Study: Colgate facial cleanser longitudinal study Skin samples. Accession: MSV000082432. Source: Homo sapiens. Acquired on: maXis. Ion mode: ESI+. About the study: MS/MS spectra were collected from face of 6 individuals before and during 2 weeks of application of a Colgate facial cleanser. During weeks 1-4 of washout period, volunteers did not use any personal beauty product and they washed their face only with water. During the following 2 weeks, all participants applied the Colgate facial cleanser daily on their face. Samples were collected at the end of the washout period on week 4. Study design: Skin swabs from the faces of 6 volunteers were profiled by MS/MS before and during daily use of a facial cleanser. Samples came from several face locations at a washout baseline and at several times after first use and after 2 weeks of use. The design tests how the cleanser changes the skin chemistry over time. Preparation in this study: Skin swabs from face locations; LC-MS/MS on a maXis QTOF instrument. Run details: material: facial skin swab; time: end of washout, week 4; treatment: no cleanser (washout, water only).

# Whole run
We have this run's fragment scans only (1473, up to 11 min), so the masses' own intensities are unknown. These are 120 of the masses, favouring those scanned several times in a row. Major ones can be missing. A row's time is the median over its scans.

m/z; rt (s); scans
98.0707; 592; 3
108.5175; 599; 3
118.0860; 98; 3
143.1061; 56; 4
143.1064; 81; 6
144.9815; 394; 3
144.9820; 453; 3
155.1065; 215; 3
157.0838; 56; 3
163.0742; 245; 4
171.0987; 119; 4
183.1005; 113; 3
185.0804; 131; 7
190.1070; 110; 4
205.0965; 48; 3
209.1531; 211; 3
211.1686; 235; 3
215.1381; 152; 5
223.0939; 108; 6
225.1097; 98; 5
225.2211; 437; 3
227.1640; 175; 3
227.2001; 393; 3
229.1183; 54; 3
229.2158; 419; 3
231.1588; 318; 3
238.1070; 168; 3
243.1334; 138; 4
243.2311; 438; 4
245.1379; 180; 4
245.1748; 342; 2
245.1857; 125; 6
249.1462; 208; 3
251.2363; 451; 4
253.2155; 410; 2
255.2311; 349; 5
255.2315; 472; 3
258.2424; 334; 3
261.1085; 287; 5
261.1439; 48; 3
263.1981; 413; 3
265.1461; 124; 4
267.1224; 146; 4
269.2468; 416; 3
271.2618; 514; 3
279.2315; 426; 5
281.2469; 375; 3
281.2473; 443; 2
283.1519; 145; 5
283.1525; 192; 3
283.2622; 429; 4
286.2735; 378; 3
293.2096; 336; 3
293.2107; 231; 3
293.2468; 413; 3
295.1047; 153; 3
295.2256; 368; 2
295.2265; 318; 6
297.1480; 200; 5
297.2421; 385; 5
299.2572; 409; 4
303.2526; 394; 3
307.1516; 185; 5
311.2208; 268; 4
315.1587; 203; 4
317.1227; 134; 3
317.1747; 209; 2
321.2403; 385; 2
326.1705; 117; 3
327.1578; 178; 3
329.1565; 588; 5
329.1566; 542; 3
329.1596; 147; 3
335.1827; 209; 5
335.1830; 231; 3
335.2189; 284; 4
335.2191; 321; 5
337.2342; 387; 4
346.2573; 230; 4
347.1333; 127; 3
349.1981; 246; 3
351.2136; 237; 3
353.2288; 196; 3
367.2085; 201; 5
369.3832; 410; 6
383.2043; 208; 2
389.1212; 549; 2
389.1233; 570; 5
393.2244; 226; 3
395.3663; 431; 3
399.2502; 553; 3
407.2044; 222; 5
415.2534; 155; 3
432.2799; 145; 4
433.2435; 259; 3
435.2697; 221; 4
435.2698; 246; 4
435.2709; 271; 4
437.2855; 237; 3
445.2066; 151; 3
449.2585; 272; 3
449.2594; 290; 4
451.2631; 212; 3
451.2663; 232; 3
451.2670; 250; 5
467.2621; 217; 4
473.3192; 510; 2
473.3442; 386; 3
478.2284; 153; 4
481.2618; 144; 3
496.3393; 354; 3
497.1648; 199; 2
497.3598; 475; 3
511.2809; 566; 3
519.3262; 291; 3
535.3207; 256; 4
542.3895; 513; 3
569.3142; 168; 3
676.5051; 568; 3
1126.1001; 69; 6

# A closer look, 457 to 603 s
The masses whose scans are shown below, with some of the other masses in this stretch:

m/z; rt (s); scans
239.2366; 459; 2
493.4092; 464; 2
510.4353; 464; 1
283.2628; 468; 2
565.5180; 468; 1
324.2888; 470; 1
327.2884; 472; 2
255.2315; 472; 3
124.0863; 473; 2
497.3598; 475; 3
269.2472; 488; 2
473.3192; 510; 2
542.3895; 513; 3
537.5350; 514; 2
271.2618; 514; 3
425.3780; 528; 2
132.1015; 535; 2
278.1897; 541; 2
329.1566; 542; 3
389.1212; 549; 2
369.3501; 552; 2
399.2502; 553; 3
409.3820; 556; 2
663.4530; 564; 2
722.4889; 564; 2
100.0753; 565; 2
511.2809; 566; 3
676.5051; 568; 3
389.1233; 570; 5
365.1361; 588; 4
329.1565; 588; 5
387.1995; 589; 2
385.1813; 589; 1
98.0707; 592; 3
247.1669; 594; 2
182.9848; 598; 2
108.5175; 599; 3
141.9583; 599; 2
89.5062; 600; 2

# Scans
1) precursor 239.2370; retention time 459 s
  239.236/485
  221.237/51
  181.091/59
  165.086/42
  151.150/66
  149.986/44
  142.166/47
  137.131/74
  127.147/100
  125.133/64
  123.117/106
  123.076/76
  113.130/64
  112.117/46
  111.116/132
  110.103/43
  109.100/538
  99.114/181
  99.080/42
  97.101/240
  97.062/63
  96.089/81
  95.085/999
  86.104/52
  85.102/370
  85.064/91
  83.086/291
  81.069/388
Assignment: Ion formula C16H31O+; adduct and structure open.
Assigned peaks: 81.069 C6H9+; 83.086 C6H11+; 85.064 C5H9O+; 85.102 C6H13+; 95.085 C7H11+; 97.101 C7H13+; 99.080 C6H11O+; 109.100 C8H13+; 111.116 C8H15+; 123.117 C9H15+; 125.133 C9H17+; 127.147 C9H19+; 137.131 C10H17+; 239.236 C16H31O+ (precursor)

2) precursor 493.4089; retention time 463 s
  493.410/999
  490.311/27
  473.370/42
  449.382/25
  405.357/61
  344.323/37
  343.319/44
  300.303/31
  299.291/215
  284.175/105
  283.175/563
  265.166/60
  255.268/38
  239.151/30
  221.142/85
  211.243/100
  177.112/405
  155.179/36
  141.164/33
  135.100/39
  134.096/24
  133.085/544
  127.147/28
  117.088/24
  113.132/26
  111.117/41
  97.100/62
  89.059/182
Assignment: C27H57O7+; most likely C27H56O7 as [M+H]+. No structure assigned.
Assigned peaks: 97.100 C7H13+; 111.117 C8H15+; 113.132 C8H17+; 127.147 C9H19+; 135.100 C6H15O3+; 141.164 C10H21+; 155.179 C11H23+; 211.243 C15H31+; 255.268 C17H35O+; 265.166 C12H25O6+; 283.175 C12H27O7+; 343.319 C21H43O3+; 405.357 C23H49O5+ (C4H8O2 lost); 449.382 C25H53O6+ (C2H4O lost); 493.410 C27H57O7+ (precursor)
Possible structures for C27H56O7 [M+H]+ (probability): CCCCCCCCCCCCCCCOCCOCCOCCOCCOCCOCCO 0.45; CC(C)CCCC(C)CCCC(C)CCOCCOCCOCCOCCOCCOCCO 0.04; something else 0.51

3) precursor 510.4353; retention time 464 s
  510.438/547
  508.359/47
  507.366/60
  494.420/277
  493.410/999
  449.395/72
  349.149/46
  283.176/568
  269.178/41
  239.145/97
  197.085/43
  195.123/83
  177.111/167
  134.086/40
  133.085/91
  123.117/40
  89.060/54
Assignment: Elutes with scan 2, and the two masses fit one molecule, C27H56O7, as [M+H]+ there and [M+NH4]+ here. Tentatively CCCCCCCCCCCCCCCOCCOCCOCCOCCOCCOCCO or a related isomer (C27H56O7, [M+NH4]+).
Assigned peaks: 123.117 C9H15+; 195.123 C8H19O5+; 283.176 C12H27O7+; 493.410 C27H57O7+ (NH3 lost); 510.438 C27H60NO7+ (precursor)

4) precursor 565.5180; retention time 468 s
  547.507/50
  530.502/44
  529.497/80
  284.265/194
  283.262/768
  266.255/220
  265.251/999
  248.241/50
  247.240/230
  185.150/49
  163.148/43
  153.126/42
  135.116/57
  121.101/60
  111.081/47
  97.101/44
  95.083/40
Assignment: Ion formula C36H69O4+; adduct and structure open.
Assigned peaks: 97.101 C7H13+; 111.081 C7H11O+; 121.101 C9H13+; 135.116 C10H15+; 153.126 C10H17O+; 163.148 C12H19+; 247.240 C18H31+; 265.251 C18H33O+; 283.262 C18H35O2+; 529.497 C36H65O2+ (2 H2O lost); 547.507 C36H67O3+ (H2O lost)

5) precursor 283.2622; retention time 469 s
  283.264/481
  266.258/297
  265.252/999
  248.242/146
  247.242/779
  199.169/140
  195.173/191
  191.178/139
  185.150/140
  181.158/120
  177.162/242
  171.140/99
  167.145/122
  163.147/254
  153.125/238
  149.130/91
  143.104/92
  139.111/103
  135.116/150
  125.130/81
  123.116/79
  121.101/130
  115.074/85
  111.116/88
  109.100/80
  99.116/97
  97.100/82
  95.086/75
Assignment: Ion formula C18H35O2+; adduct and structure open.
Assigned peaks: 95.086 C7H11+; 97.100 C7H13+; 99.116 C7H15+; 109.100 C8H13+; 111.116 C8H15+; 115.074 C6H11O2+; 121.101 C9H13+; 123.116 C9H15+; 135.116 C10H15+; 139.111 C9H15O+; 181.158 C12H21O+; 195.173 C13H23O+ (C5H12O lost); 199.169 C12H23O2+ (C6H12 lost); 247.242 C18H31+ (2 H2O lost); 265.252 C18H33O+ (H2O lost); 283.264 C18H35O2+ (precursor)

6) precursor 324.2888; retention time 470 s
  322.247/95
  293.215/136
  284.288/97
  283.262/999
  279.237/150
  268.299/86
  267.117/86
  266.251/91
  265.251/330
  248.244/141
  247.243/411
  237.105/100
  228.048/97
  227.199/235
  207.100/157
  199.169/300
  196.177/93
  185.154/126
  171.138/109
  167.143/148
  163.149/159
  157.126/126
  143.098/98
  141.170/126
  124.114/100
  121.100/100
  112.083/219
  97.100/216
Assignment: Ion formula C20H38NO2+; adduct and structure open.
Assigned peaks: 97.100 C7H13+; 121.100 C9H13+; 167.143 C11H19O+; 171.138 C10H19O2+; 185.154 C11H21O2+; 199.169 C12H23O2+; 227.199 C14H27O2+ (C6H11N lost); 247.243 C18H31+ (C2H7NO2 lost); 265.251 C18H33O+ (C2H5NO lost); 268.299 C18H38N+ (C2O2 lost); 283.262 C18H35O2+ (C2H3N lost)

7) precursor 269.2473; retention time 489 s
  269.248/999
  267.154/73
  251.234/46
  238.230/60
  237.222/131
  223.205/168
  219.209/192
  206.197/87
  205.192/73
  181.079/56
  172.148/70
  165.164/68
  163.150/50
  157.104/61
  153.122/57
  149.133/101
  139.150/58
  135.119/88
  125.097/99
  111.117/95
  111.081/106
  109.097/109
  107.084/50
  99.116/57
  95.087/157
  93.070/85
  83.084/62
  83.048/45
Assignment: Ion formula C17H33O2+; adduct and structure open.
Assigned peaks: 83.048 C5H7O+; 93.070 C7H9+; 95.087 C7H11+; 99.116 C7H15+; 107.084 C8H11+; 111.081 C7H11O+; 111.117 C8H15+; 165.164 C12H21+; 219.209 C16H27+; 223.205 C15H27O+ (C2H6O lost); 237.222 C16H29O+ (CH4O lost); 251.234 C17H31O+ (H2O lost); 269.248 C17H33O2+ (precursor)

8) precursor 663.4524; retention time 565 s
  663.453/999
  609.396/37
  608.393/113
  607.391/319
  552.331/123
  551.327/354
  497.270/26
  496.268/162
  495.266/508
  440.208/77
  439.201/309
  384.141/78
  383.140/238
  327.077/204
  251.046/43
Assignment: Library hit: Tris(2,4-di-tert-butylphenyl)phosphate; C42H63O4P; [M+H]+; CC(C)(C)c1ccc(OP(=O)(Oc2ccc(C(C)(C)C)cc2C(C)(C)C)Oc2ccc(C(C)(C)C)cc2C(C)(C)C)c(C(C)(C)C)c1. Isomers are not excluded.
Assigned peaks: 383.140 C22H24O4P+; 439.201 C26H32O4P+; 495.266 C30H40O4P+; 551.327 C34H48O4P+; 607.391 C38H56O4P+ (C4H8 lost); 663.453 C42H64O4P+ (precursor)

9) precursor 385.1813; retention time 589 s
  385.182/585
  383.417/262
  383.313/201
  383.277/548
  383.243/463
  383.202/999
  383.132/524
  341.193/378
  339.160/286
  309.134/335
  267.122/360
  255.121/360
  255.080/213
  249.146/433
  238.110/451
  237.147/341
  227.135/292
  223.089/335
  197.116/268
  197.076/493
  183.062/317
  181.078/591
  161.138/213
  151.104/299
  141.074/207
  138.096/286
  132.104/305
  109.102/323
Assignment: Losses from the precursor: CO2 to 341.193. Fragments with one fitting formula: 109.102 C8H13+. Formula: undetermined. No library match.

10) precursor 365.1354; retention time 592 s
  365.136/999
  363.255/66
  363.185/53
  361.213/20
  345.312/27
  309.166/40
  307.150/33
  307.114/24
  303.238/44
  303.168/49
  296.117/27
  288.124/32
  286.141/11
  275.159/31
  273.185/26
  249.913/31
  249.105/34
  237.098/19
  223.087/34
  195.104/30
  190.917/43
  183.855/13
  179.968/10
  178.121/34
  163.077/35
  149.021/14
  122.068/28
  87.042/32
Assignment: Ion formula probably C20H22NaO5+. This ion alone may not settle the call.

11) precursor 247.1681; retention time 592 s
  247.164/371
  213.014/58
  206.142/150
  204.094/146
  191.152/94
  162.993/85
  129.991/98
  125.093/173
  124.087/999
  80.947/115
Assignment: Ion formula probably C12H19N6+. A better scan would help confirm this.
Assigned peaks: 124.087 C6H10N3+; 247.164 C12H19N6+ (precursor)

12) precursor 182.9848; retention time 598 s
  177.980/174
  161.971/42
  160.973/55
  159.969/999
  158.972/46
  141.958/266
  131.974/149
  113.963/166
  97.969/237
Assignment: Likely inorganic or metal-containing ion.

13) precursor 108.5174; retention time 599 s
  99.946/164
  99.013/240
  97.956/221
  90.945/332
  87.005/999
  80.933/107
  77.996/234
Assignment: Likely inorganic or metal-containing ion. A better scan would help confirm this.

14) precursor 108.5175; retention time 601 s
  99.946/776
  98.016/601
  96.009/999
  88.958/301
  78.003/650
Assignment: Likely inorganic or metal-containing ion. A better scan would help confirm this.

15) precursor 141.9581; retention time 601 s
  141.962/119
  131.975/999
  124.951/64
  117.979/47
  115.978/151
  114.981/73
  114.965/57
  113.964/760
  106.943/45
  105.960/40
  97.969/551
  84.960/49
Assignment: Likely inorganic or metal-containing ion.

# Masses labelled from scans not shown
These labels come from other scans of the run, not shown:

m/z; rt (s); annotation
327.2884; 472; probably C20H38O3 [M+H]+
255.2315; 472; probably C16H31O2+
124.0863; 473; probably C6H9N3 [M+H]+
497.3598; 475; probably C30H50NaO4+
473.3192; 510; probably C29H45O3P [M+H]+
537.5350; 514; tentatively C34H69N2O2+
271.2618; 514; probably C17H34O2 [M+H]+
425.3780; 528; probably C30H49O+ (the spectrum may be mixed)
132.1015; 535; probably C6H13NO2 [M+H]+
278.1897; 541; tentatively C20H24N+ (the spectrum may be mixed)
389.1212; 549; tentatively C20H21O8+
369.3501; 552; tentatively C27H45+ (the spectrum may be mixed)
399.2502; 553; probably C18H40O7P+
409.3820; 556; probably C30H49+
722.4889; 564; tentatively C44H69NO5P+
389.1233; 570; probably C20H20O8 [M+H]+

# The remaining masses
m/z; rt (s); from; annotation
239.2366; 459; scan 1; C16H31O+
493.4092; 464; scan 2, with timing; probably [M+H]+ of the molecule that gives 510.4353 (tentatively CCCCCCCCCCCCCCCOCCOCCOCCOCCOCCOCCO or an isomer), usually a lab contaminant
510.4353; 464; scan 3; tentatively CCCCCCCCCCCCCCCOCCOCCOCCOCCOCCOCCO or an isomer, C27H56O7 [M+NH4]+, usually a lab contaminant
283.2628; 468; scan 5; C18H35O2+
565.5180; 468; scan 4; C36H69O4+
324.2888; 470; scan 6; C20H38NO2+
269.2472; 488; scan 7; C17H33O2+
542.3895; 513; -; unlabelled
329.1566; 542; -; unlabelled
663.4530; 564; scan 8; putatively Tris(2,4-di-tert-butylphenyl)phosphate, C42H63O4P [M+H]+, usually a lab contaminant
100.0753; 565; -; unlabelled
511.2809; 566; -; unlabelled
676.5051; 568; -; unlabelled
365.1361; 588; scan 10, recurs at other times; tentatively C20H22NaO5+ (perhaps background, or a peak's tail)
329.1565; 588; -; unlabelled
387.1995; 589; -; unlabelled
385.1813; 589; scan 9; unlabelled
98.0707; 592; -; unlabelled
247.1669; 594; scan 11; tentatively C12H19N6+
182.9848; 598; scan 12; probably an inorganic or metal-containing ion
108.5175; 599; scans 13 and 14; probably an inorganic or metal-containing ion
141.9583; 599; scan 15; probably an inorganic or metal-containing ion
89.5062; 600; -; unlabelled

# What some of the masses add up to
- At 464 s, 2 masses probably come from one molecule, tentatively CCCCCCCCCCCCCCCOCCOCCOCCOCCOCCOCCO or an isomer (C27H56O7), usually a lab contaminant: 510.4353 [M+NH4]+ and 493.4092 [M+H]+.